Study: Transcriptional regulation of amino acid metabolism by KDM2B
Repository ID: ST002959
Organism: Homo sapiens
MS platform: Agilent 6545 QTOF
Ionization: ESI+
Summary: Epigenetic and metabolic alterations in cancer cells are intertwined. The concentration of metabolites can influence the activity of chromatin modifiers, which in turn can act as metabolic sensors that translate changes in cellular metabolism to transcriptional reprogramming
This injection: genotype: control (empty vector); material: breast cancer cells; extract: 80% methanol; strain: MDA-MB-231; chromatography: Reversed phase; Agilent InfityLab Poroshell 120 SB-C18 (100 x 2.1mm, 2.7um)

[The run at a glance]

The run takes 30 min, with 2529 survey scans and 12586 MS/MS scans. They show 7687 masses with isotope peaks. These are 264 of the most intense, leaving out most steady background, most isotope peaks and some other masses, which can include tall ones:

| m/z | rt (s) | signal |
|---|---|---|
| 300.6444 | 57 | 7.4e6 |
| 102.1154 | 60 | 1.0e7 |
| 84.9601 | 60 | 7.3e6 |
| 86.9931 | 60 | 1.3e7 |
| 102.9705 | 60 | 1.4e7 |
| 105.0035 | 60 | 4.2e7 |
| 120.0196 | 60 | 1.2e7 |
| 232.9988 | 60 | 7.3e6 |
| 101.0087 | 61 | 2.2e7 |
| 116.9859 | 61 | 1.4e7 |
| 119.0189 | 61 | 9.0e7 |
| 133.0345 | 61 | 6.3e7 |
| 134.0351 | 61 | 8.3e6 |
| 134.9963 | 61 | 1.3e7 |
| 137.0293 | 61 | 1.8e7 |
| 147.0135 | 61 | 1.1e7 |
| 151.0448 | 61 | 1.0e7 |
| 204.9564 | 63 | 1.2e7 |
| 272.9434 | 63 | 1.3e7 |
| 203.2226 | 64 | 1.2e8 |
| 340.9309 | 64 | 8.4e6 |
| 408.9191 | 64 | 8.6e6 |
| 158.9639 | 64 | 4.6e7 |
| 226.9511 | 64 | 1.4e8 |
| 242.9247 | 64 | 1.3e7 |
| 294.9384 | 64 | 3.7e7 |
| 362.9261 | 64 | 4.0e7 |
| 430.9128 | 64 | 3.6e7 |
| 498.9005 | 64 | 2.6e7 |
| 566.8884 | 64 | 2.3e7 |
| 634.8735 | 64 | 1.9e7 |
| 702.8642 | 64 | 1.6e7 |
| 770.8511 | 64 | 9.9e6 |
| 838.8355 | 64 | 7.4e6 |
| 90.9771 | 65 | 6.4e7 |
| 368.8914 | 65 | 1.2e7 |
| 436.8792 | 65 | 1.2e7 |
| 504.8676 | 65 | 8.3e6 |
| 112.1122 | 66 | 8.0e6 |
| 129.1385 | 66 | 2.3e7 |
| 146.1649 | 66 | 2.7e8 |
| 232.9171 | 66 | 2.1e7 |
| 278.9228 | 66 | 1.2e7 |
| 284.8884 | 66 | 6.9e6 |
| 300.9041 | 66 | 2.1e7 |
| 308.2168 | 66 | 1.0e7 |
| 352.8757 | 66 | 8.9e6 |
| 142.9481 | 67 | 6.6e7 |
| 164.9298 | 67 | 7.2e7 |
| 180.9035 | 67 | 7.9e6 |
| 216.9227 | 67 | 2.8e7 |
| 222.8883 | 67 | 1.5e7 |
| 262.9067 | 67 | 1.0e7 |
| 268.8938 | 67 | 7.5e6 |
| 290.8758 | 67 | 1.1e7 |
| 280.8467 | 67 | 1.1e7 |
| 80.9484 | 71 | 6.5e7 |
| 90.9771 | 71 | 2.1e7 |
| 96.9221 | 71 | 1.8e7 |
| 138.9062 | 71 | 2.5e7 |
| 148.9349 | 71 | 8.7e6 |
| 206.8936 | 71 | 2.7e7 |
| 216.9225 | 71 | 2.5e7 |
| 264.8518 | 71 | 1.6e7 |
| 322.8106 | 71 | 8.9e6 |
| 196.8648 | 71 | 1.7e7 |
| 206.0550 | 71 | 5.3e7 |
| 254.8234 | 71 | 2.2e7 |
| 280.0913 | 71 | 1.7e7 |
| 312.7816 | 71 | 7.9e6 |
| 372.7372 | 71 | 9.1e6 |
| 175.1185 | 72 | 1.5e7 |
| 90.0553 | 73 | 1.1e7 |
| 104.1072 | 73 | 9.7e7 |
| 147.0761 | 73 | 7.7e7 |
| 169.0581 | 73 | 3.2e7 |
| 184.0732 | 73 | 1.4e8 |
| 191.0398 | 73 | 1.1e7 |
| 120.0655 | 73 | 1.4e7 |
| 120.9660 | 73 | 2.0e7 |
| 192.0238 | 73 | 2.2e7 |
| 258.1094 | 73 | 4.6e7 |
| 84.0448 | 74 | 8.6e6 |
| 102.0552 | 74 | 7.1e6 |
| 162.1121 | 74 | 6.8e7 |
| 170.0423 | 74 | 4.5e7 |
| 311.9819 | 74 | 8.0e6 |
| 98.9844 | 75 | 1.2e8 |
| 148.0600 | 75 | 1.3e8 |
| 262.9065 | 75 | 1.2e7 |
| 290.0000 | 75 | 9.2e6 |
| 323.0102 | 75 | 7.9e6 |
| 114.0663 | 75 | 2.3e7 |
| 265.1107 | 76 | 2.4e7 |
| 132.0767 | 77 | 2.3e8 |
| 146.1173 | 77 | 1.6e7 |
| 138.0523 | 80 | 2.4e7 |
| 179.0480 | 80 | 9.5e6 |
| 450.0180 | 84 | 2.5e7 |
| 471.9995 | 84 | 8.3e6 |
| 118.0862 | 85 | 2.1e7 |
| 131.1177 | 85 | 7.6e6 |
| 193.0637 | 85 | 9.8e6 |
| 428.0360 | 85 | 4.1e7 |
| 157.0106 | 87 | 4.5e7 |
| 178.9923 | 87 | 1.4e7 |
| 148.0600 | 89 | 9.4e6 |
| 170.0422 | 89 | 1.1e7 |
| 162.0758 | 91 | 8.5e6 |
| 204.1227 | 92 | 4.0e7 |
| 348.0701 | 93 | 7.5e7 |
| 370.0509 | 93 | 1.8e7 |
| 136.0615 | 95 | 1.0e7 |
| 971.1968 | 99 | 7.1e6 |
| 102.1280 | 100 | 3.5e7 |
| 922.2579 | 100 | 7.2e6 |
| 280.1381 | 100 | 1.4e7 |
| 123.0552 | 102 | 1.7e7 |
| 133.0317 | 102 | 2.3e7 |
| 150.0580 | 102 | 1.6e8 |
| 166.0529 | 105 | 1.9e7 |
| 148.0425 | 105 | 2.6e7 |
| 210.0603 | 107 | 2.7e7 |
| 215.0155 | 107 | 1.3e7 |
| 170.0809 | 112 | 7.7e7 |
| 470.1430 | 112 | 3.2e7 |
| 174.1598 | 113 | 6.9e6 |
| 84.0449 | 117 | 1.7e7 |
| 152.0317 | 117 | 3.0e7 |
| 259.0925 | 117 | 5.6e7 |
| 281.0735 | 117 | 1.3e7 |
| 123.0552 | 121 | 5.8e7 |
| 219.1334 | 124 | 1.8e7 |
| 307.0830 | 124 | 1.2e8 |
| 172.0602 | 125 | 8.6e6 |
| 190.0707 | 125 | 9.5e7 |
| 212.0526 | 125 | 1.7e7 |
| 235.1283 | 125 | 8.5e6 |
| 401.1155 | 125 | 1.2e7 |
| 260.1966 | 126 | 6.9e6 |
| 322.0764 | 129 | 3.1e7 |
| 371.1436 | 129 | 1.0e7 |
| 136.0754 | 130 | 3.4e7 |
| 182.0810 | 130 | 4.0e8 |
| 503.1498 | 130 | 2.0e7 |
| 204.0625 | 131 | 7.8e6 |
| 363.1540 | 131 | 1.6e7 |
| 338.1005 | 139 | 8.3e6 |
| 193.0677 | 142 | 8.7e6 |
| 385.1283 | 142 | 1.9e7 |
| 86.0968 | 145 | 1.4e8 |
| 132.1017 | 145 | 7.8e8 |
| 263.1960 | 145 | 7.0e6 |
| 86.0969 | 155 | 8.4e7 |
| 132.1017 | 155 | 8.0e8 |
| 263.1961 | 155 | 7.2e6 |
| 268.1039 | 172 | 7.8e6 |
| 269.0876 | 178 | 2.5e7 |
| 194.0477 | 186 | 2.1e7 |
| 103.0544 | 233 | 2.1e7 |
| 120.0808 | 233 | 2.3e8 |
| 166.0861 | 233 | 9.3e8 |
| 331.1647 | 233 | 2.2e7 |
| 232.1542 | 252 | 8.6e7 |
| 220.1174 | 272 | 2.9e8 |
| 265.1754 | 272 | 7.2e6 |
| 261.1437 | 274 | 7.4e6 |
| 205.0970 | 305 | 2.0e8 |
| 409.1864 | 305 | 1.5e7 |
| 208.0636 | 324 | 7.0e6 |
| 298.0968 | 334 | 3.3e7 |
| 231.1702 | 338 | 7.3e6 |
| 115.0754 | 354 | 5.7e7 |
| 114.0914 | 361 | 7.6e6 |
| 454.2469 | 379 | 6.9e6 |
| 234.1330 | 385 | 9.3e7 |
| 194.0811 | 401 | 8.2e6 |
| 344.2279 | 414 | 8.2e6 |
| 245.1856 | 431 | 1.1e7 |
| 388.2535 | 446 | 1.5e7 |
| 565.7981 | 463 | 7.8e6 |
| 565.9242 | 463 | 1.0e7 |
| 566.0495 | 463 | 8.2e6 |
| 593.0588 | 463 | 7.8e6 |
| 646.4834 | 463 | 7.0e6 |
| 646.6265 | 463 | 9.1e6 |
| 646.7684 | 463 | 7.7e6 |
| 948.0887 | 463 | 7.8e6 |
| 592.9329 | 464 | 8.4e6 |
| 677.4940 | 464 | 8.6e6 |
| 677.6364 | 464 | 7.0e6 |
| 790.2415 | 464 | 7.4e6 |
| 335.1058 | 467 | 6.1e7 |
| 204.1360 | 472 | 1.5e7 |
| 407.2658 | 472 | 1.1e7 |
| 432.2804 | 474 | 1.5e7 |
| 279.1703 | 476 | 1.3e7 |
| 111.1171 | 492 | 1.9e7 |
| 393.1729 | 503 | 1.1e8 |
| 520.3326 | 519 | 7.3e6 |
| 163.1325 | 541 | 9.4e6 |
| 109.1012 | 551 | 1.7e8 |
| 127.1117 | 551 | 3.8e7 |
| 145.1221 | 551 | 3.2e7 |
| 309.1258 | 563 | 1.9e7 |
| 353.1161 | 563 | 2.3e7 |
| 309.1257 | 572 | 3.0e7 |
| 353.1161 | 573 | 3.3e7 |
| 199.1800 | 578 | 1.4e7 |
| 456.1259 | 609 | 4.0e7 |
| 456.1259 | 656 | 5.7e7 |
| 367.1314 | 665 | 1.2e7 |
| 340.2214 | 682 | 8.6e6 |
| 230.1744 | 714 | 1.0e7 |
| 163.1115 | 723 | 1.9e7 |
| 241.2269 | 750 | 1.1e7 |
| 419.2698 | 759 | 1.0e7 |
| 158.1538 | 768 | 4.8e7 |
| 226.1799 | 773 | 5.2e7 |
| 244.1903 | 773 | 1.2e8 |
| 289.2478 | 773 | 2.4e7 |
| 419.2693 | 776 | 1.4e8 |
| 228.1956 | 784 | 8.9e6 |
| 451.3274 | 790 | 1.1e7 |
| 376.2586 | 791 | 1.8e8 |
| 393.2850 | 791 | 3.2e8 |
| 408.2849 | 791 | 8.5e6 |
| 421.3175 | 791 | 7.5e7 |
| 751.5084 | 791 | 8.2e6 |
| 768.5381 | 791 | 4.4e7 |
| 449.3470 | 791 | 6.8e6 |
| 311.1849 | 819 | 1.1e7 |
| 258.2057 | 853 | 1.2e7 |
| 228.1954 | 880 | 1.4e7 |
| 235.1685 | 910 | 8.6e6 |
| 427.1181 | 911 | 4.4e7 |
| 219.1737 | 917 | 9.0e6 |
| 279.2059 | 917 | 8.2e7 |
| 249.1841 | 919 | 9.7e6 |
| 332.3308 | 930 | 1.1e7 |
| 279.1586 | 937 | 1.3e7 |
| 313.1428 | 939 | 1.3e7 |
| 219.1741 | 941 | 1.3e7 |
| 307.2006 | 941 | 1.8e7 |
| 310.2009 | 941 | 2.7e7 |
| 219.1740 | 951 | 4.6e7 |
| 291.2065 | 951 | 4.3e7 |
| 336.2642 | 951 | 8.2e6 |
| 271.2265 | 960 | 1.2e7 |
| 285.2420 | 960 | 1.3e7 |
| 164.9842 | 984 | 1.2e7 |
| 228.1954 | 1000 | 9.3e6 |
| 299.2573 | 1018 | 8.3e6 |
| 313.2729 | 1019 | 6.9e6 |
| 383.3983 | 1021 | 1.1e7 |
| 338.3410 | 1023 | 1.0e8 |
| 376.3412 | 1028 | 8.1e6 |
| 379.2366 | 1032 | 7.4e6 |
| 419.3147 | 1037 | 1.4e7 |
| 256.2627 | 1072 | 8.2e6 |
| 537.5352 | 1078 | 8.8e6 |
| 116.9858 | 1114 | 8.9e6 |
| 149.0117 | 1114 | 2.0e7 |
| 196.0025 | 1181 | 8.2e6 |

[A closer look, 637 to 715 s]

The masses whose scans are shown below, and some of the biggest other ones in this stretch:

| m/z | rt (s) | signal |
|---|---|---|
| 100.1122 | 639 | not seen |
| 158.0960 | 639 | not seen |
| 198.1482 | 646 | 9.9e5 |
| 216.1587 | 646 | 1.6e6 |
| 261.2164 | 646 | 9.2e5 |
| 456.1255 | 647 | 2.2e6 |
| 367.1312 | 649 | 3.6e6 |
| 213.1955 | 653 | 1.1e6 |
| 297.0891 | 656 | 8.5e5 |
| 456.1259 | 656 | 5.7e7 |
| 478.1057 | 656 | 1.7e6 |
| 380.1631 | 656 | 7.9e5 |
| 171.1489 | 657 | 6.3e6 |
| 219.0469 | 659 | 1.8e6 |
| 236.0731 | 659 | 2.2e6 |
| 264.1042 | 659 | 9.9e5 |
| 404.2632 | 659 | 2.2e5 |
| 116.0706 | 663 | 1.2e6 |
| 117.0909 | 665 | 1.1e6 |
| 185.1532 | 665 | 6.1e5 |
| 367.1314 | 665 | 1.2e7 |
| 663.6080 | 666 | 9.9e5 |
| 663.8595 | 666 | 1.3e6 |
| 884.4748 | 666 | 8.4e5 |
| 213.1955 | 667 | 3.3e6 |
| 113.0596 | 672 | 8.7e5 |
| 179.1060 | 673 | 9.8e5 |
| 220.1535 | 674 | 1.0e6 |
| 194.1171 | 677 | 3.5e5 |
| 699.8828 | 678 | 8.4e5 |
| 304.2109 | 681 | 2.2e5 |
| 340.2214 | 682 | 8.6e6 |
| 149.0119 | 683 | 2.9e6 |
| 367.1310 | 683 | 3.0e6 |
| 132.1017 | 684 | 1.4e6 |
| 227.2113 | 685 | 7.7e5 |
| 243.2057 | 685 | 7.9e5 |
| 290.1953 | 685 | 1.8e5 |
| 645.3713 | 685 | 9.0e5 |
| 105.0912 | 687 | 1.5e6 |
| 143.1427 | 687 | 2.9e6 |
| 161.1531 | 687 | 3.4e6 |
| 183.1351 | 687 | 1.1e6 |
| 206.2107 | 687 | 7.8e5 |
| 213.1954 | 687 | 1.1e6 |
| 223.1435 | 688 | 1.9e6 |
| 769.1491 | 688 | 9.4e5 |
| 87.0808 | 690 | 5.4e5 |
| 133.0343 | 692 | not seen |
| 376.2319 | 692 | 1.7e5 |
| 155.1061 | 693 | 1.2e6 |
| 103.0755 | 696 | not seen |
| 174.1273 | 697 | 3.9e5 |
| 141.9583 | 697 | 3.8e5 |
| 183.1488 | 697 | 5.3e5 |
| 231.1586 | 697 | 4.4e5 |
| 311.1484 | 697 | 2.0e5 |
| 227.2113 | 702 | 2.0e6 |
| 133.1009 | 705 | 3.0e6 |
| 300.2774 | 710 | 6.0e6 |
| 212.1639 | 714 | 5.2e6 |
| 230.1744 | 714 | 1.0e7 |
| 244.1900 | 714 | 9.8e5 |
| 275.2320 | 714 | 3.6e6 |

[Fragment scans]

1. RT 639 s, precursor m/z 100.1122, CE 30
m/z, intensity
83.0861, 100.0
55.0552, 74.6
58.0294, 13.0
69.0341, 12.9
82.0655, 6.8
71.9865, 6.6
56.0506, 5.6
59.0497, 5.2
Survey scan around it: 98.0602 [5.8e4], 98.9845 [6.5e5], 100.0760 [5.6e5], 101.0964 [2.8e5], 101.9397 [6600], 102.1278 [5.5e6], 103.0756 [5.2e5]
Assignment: [M+H]+, C6H13N, NC1CCCCC1, Cyclohexylamine [level 2]. Belongs to Organic nitrogen compounds / Organonitrogen compounds.
Assigned peaks:
  83.0861 C6H11+ loss of NH3
  55.0552 C4H7+ loss of C2H7N

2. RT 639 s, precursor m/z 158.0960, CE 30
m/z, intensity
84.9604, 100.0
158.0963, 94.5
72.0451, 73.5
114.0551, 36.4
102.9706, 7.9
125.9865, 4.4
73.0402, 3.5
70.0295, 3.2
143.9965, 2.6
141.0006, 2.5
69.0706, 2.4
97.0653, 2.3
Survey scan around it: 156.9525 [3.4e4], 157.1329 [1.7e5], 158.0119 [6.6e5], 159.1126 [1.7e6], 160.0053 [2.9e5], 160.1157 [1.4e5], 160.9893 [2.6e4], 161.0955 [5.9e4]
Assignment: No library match. No formula scored well.

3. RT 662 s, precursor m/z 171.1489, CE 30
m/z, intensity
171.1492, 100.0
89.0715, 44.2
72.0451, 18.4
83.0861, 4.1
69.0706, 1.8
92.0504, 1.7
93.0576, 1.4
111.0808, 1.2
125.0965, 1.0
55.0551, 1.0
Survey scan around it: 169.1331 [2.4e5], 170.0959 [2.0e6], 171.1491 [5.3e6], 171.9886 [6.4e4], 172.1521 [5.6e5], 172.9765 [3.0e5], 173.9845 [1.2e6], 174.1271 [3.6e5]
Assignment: Tentatively 3-Cyclohexyl-1,1-dimethylurea, CN(C)C(=O)NC1CCCCC1 (C9H18N2O, [M+H]+).
Ranked candidates for C9H18N2O [M+H]+:
  3-Cyclohexyl-1,1-dimethylurea, CN(C)C(=O)NC1CCCCC1 0.66
  not listed 0.34
Assigned peaks:
  171.1492 C9H19N2O+ (precursor)
  89.0715 C3H9N2O+ loss of C6H10
  83.0861 C6H11+ loss of C3H8N2O
  72.0451 C3H6NO+ loss of C6H13N
  69.0706 C5H9+

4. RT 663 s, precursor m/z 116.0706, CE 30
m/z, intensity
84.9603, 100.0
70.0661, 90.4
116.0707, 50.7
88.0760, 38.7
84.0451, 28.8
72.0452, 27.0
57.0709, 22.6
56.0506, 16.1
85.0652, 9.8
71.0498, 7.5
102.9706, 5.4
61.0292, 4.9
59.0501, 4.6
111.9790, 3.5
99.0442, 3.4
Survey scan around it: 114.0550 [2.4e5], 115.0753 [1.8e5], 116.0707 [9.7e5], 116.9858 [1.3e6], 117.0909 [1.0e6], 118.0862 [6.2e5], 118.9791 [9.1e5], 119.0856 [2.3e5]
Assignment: Ion C5H10NO2+, likely [M+H]+ of C5H9NO2; structure open.
Assigned peaks:
  116.0707 C5H10NO2+ (precursor)
  88.0760 C4H10NO+ loss of CO
  84.0451 C4H6NO+ loss of CH4O
  72.0452 C3H6NO+ loss of C2H4O
  71.0498 C4H7O+ loss of CH3NO
  70.0661 C4H8N+ loss of CH2O2
  61.0292 C2H5O2+ loss of C3H5N
  59.0501 C3H7O+ loss of C2H3NO
  57.0709 C4H9+ loss of CHNO2
  56.0506 C3H6N+ loss of C2H4O2

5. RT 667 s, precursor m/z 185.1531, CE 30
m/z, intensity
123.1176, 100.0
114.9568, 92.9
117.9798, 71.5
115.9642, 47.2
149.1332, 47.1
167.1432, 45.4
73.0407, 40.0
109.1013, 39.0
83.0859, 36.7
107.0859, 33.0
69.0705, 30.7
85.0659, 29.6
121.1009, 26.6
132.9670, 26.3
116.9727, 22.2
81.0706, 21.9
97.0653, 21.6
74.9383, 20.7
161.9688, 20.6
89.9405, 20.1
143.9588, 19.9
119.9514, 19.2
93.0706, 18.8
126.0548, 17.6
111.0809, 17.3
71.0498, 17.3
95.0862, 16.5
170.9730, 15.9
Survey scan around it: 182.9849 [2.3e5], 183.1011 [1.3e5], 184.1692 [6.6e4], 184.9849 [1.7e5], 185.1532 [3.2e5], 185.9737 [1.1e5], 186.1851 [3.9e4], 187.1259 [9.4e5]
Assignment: Ion C11H21O2+, likely [M+H]+ of C11H20O2; structure open.
Assigned peaks:
  167.1432 C11H19O+ loss of H2O
  149.1332 C11H17+ loss of 2 H2O
  123.1176 C9H15+ loss of C2H6O2
  121.1009 C9H13+
  111.0809 C7H11O+ loss of C4H10O
  109.1013 C8H13+ loss of C3H8O2
  107.0859 C8H11+
  97.0653 C6H9O+ loss of C5H12O
  95.0862 C7H11+ loss of C4H10O2
  93.0706 C7H9+
  85.0659 C5H9O+
  83.0859 C6H11+
  81.0706 C6H9+
  71.0498 C4H7O+
  69.0705 C5H9+

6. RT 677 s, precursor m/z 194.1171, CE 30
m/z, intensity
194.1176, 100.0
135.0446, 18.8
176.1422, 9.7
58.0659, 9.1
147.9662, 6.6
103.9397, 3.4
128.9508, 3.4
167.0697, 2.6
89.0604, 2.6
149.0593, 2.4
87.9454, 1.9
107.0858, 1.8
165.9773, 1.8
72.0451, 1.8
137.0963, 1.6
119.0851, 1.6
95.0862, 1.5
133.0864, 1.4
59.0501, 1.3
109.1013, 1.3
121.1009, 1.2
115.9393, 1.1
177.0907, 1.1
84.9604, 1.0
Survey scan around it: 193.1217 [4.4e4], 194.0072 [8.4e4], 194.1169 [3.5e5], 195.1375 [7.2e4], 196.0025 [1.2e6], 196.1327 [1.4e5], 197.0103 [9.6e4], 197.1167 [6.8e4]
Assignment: Ion formula C11H16NO2+; adduct and structure open.
Ranked candidates for C11H15NO2 [M+H]+:
  1,3-Benzodioxolylbutanamine, CCC(N)Cc1ccc2c(c1)OCO2 0.16
  CNC(C)Cc1cccc(C(=O)O)c1 (in silico) 0.04
  CC(N)CCc1ccc2cc1OCO2 0.04
  not listed 0.76
Assigned peaks:
  194.1176 C11H16NO2+ (precursor)
  177.0907 C11H13O2+ loss of NH3
  149.0593 C9H9O2+ loss of C2H7N
  137.0963 C9H13O+ loss of C2H3NO
  135.0446 C8H7O2+ loss of C3H9N
  121.1009 C9H13+ loss of C2H3NO2
  119.0851 C9H11+ loss of C2H5NO2
  109.1013 C8H13+ loss of C3H3NO2
  107.0858 C8H11+ loss of C3H5NO2
  95.0862 C7H11+ loss of C4H5NO2
  72.0451 C3H6NO+
  59.0501 C3H7O+
  58.0659 C3H8N+

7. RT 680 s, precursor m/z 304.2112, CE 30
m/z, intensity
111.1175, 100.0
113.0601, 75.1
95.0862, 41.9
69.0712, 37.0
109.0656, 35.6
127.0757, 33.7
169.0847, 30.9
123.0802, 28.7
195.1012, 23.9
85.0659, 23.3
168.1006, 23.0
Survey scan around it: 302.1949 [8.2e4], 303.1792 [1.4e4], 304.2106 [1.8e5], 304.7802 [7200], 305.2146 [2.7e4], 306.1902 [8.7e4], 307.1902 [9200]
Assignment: Ion formula C15H30NO5+; adduct and structure open.
Assigned peaks:
  127.0757 C7H11O2+
  123.0802 C8H11O+
  113.0601 C6H9O2+
  111.1175 C8H15+
  109.0656 C7H9O+
  95.0862 C7H11+
  85.0659 C5H9O+

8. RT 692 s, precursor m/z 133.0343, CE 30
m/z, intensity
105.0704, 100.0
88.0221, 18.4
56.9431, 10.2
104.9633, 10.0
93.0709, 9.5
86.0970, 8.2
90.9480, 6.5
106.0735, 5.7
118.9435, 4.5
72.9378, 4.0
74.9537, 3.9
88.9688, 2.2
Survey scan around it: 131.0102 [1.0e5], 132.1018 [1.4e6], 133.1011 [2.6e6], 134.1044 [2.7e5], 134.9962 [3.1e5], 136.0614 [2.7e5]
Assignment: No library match. No formula scored well.

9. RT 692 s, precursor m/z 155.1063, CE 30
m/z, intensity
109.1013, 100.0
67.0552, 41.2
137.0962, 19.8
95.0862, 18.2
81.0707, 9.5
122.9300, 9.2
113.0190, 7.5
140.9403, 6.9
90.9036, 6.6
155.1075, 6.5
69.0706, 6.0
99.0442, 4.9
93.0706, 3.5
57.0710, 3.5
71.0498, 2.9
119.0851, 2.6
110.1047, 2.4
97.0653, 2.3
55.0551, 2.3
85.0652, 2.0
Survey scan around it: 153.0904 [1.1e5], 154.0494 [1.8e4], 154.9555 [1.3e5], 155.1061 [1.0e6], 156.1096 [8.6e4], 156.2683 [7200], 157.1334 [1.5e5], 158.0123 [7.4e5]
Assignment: Ion C9H15O2+, likely [M+H]+ of C9H14O2; structure open.
Ranked candidates for C9H14O2 [M+H]+:
  5-pent-1-enyloxolan-2-one, CCCC=CC1CCC(=O)O1 0.20
  not listed 0.80
Assigned peaks:
  155.1075 C9H15O2+ (precursor)
  137.0962 C9H13O+ loss of H2O
  109.1013 C8H13+ loss of CH2O2
  99.0442 C5H7O2+ loss of C4H8
  95.0862 C7H11+ loss of C2H4O2
  81.0707 C6H9+ loss of C3H6O2
  69.0706 C5H9+ loss of C4H6O2
  67.0552 C5H7+ loss of C4H8O2

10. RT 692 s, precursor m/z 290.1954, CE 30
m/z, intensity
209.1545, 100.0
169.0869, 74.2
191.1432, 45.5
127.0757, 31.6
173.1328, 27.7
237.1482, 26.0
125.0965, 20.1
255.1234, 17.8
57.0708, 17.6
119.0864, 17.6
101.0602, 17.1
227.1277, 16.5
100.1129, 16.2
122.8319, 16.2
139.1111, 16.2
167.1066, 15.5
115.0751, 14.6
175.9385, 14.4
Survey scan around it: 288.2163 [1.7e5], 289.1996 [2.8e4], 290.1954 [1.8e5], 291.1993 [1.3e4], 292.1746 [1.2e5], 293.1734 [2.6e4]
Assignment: Ion C14H28NO5+, likely [M+NH4]+ of C14H24O5; structure open.
Assigned peaks:
  227.1277 C12H19O4+
  209.1545 C13H21O2+
  191.1432 C13H19O+
  173.1328 C13H17+
  127.0757 C7H11O2+
  125.0965 C8H13O+
  119.0864 C9H11+
  115.0751 C6H11O2+
  101.0602 C5H9O2+
  57.0708 C4H9+

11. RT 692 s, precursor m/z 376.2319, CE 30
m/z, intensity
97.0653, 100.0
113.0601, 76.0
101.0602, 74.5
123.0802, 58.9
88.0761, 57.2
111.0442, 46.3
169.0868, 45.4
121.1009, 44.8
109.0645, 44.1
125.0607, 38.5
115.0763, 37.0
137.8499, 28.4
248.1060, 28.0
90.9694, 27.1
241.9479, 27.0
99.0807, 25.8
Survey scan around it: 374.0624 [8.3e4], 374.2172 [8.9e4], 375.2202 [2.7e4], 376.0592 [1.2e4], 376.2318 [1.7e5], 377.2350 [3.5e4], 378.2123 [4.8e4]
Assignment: Tentative composition C18H34NO7+.
Assigned peaks:
  169.0868 C9H13O3+
  125.0607 C7H9O2+
  123.0802 C8H11O+
  121.1009 C9H13+
  115.0763 C6H11O2+
  113.0601 C6H9O2+
  111.0442 C6H7O2+
  109.0645 C7H9O+
  101.0602 C5H9O2+
  99.0807 C6H11O+
  97.0653 C6H9O+
  88.0761 C4H10NO+

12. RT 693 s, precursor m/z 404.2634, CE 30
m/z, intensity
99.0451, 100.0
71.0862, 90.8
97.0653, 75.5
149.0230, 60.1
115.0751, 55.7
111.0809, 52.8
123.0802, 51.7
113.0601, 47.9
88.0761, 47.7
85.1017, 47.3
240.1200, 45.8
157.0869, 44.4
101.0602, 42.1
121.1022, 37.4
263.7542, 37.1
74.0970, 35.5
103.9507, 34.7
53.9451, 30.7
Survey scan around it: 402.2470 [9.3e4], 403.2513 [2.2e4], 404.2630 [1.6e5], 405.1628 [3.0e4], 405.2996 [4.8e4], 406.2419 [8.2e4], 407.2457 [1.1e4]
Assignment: Tentative composition C20H38NO7+. The call may need more than this one scan.
Assigned peaks:
  157.0869 C8H13O3+
  149.0230 C8H5O3+
  123.0802 C8H11O+
  121.1022 C9H13+
  115.0751 C6H11O2+
  113.0601 C6H9O2+
  111.0809 C7H11O+
  101.0602 C5H9O2+
  99.0451 C5H7O2+
  97.0653 C6H9O+
  85.1017 C6H13+
  71.0862 C5H11+

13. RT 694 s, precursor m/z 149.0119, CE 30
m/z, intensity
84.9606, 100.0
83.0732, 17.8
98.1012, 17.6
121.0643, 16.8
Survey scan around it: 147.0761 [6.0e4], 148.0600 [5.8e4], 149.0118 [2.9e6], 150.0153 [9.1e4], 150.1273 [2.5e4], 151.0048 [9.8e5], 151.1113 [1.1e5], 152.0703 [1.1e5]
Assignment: Reads as inorganic or metal-containing ion. This scan alone may not settle the call.

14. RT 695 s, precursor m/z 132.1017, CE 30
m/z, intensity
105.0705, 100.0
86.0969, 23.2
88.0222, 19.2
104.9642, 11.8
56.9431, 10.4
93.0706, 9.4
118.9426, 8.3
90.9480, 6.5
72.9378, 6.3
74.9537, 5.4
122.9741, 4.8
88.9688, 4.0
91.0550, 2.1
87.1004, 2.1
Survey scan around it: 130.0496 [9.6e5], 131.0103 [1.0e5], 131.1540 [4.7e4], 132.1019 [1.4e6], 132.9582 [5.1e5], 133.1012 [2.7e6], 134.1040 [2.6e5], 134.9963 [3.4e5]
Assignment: Ion formula C6H14NO2+; adduct and structure open. Much of the strong signal is not assigned to this ion.

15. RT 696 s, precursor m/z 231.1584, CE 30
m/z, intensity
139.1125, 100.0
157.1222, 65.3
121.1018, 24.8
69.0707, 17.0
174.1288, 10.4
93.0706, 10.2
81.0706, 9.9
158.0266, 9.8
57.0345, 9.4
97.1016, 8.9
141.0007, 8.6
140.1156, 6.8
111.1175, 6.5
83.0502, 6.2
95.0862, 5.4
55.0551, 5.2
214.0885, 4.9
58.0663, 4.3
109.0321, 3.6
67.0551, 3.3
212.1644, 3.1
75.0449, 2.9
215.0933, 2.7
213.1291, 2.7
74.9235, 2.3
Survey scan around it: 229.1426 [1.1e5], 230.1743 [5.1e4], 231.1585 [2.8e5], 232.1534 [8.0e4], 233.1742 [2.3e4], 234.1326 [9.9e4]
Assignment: Ion C12H23O4+, likely [M+H]+ of C12H22O4; structure open.
Assigned peaks:
  157.1222 C9H17O2+ loss of C3H6O2
  139.1125 C9H15O+ loss of C3H8O3
  121.1018 C9H13+
  111.1175 C8H15+
  97.1016 C7H13+
  95.0862 C7H11+
  93.0706 C7H9+
  83.0502 C5H7O+
  81.0706 C6H9+
  69.0707 C5H9+
  57.0345 C3H5O+
  55.0551 C4H7+

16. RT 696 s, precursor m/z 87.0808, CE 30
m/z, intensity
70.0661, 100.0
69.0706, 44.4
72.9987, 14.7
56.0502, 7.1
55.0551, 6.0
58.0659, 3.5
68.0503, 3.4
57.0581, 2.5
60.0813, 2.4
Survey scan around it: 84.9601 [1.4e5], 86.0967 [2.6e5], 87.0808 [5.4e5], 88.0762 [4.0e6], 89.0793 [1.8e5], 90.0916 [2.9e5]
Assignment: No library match. No formula scored well. Losses from the precursor: H2O to 69.0706. Low-mass fragments fit 69.0706 C5H9+, 56.0502 C3H6N+.

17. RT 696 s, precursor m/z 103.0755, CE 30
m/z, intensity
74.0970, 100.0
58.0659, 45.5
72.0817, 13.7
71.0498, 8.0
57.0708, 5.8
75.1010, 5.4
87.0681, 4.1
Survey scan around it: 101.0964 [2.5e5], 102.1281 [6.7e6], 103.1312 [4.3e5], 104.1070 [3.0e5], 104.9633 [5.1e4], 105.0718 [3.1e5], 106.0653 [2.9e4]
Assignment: Tentative composition C5H11O2+.

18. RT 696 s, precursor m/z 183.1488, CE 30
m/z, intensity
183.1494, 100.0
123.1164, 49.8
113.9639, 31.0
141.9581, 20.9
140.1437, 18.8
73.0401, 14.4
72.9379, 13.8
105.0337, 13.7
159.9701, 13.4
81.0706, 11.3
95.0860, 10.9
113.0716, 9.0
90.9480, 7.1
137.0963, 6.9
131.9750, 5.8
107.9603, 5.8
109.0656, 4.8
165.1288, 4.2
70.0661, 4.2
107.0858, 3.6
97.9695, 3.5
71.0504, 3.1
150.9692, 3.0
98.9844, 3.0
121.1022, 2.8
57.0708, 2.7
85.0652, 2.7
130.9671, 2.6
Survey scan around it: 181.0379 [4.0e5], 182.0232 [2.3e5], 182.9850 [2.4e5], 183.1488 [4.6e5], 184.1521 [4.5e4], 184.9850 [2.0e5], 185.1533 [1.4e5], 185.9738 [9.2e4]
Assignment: Tentative composition C10H19N2O+.
Assigned peaks:
  183.1494 C10H19N2O+ (precursor)
  140.1437 C9H18N+ loss of HNCO
  137.0963 C9H13O+ loss of CH6N2
  123.1164 C9H15+ loss of CH4N2O
  121.1022 C9H13+ loss of CH6N2O
  113.0716 C5H9N2O+ loss of C5H10
  109.0656 C7H9O+ loss of C3H10N2
  107.0858 C8H11+ loss of C2H8N2O
  95.0860 C7H11+ loss of C3H8N2O
  85.0652 C5H9O+ loss of C5H10N2
  81.0706 C6H9+
  73.0401 C2H5N2O+
  70.0661 C4H8N+
  57.0708 C4H9+

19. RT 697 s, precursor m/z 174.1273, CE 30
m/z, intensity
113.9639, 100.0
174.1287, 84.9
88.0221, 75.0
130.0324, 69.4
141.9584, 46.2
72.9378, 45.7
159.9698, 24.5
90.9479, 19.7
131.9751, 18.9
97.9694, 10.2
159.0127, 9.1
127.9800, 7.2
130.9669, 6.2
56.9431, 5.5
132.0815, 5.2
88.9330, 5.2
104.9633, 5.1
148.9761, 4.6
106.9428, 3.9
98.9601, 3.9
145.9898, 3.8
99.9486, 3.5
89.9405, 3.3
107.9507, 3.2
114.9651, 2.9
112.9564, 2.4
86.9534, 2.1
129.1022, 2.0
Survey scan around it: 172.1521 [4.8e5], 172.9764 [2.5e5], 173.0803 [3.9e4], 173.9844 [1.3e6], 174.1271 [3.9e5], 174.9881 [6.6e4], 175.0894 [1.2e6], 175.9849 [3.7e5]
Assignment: Ion formula C12H16N+; adduct and structure open. Another ion of the same compound would help confirm this. Much of the strong signal is not assigned to this ion. The spectrum may be mixed.

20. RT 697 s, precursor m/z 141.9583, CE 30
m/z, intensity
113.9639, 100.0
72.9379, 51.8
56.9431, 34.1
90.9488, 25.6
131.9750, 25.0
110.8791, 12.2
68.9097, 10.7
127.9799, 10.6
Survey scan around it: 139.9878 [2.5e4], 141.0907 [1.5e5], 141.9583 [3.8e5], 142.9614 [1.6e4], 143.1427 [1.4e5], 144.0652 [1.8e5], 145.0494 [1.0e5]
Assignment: Reads as inorganic or metal-containing ion.

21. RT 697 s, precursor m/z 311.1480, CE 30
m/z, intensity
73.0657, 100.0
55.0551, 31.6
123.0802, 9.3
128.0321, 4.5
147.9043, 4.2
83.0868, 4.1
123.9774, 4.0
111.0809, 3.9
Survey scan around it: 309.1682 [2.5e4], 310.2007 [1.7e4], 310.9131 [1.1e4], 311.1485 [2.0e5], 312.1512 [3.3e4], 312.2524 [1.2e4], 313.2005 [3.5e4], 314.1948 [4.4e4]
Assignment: Ion C16H23O6+, likely [M+H]+ of C16H22O6; structure open.
Ranked candidates for C16H22O6 [M+H]+:
  Bis(2-ethoxyethyl) phthalate, CCOCCOC(=O)c1ccccc1C(=O)OCCOCC 0.18
  bis(4-hydroxybutyl) benzene-1,2-dicarboxylate, O=C(OCCCCO)c1ccccc1C(=O)OCCCCO 0.14
  not listed 0.68
Assigned peaks:
  123.0802 C8H11O+
  73.0657 C4H9O+
  55.0551 C4H7+

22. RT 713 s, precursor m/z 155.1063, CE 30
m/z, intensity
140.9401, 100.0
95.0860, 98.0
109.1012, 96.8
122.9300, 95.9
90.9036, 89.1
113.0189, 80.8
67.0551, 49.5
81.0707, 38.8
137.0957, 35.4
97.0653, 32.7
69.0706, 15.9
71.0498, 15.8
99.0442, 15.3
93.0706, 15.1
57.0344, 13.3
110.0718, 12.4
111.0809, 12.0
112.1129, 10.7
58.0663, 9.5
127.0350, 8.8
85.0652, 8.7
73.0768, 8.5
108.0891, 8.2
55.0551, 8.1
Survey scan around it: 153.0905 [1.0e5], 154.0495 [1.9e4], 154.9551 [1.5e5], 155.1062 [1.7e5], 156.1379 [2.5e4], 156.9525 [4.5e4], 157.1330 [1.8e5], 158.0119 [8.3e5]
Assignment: Ion C9H15O2+, likely [M+H]+ of C9H14O2; structure open.
Assigned peaks:
  137.0957 C9H13O+ loss of H2O
  111.0809 C7H11O+ loss of C2H4O
  109.1012 C8H13+ loss of CH2O2
  99.0442 C5H7O2+ loss of C4H8
  97.0653 C6H9O+ loss of C3H6O
  95.0860 C7H11+ loss of C2H4O2
  93.0706 C7H9+ loss of C2H6O2
  85.0652 C5H9O+ loss of C4H6O
  81.0707 C6H9+ loss of C3H6O2
  71.0498 C4H7O+ loss of C5H8O
  69.0706 C5H9+ loss of C4H6O2
  67.0551 C5H7+ loss of C4H8O2
  57.0344 C3H5O+ loss of C6H10O
  55.0551 C4H7+

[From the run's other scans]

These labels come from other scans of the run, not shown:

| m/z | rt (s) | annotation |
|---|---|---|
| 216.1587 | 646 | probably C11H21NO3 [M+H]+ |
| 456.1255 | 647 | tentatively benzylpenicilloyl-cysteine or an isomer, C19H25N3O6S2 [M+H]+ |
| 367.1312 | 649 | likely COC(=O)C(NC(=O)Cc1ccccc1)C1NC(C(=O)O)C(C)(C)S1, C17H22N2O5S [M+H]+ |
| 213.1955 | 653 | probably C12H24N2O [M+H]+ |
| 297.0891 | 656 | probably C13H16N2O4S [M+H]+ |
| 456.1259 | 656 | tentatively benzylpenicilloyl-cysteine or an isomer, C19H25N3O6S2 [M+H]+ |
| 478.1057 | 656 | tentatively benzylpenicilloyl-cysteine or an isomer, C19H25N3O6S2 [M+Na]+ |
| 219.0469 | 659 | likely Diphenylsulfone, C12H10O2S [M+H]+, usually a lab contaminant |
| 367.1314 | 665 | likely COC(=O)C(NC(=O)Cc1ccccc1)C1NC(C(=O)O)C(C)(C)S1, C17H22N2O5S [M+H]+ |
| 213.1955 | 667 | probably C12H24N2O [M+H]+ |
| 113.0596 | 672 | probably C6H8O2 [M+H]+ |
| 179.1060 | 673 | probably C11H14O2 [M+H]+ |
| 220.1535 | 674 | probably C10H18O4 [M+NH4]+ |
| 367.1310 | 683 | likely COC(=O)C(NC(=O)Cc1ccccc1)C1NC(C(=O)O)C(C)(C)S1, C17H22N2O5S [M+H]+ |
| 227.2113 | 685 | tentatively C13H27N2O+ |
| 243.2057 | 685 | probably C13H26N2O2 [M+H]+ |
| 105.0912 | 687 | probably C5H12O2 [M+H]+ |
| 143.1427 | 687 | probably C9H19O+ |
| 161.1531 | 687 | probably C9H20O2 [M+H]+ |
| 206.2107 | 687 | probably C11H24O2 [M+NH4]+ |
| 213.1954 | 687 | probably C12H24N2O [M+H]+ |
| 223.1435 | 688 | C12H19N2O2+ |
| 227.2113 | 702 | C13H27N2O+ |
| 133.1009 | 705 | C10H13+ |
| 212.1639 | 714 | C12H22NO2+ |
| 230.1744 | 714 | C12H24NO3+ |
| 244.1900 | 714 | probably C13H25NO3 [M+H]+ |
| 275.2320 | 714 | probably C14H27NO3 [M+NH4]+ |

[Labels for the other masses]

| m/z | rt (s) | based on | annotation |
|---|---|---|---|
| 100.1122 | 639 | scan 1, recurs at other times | putatively Cyclohexylamine, C6H13N [M+H]+, usually a lab contaminant (not in the survey scan, so doubtful) (perhaps background, or a peak's tail) |
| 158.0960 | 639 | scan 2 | not assigned |
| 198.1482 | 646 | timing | probably [M+H-H2O]+ of the molecule that gives 216.1587 (C11H21NO3) |
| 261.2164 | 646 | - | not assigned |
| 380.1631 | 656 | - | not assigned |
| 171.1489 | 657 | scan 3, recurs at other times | tentatively 3-Cyclohexyl-1,1-dimethylurea, C9H18N2O [M+H]+ (perhaps background, or a peak's tail) |
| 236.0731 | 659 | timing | probably [M+NH4]+ of the molecule that gives 219.0469 (likely Diphenylsulfone), usually a lab contaminant |
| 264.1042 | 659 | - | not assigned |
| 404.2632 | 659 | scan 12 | tentatively C20H38NO7+ |
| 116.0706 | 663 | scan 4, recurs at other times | probably C5H9NO2 [M+H]+ (perhaps background, or a peak's tail) |
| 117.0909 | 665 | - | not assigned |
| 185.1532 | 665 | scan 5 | probably C11H20O2 [M+H]+ |
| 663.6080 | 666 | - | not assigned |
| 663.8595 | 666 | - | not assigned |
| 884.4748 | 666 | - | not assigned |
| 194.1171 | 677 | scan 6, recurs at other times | C11H16NO2+ (perhaps background, or a peak's tail) |
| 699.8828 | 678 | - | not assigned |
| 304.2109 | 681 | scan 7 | C15H30NO5+ |
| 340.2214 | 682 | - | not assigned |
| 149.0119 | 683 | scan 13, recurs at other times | probably an inorganic or metal-containing ion (perhaps background, or a peak's tail) |
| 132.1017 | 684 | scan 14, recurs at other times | probably C6H14NO2+ (the spectrum may be mixed) (perhaps background, or a peak's tail) |
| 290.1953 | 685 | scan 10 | probably C14H24O5 [M+NH4]+ |
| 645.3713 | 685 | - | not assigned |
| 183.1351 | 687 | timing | probably [M+Na]+ of the molecule that gives 161.1531 (C9H20O2) |
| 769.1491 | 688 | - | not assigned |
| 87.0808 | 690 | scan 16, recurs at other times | not assigned (perhaps background, or a peak's tail) |
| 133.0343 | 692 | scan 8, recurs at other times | not assigned (perhaps background, or a peak's tail) |
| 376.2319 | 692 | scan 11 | tentatively C18H34NO7+ |
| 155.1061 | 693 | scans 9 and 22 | probably C9H14O2 [M+H]+ |
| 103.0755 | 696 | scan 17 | tentatively C5H11O2+ (not in the survey scan, so doubtful) |
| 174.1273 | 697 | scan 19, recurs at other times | probably C12H16N+ (the spectrum may be mixed) (perhaps background, or a peak's tail) |
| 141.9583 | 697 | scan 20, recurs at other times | probably an inorganic or metal-containing ion (perhaps background, or a peak's tail) |
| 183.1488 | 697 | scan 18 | tentatively C10H19N2O+ |
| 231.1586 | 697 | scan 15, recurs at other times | probably C12H22O4 [M+H]+ (perhaps background, or a peak's tail) |
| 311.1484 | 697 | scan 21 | probably C16H22O6 [M+H]+ |
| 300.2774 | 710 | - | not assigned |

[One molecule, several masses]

- At 646 s, 2 masses probably come from one molecule, C11H21NO3: 216.1587 [M+H]+ and 198.1482 [M+H-H2O]+.
- At 659 s, 2 masses probably come from one molecule, likely Diphenylsulfone (C12H10O2S), usually a lab contaminant: 219.0469 [M+H]+ and 236.0731 [M+NH4]+.
- At 687 s, 2 masses probably come from one molecule, C9H20O2: 161.1531 [M+H]+ and 183.1351 [M+Na]+.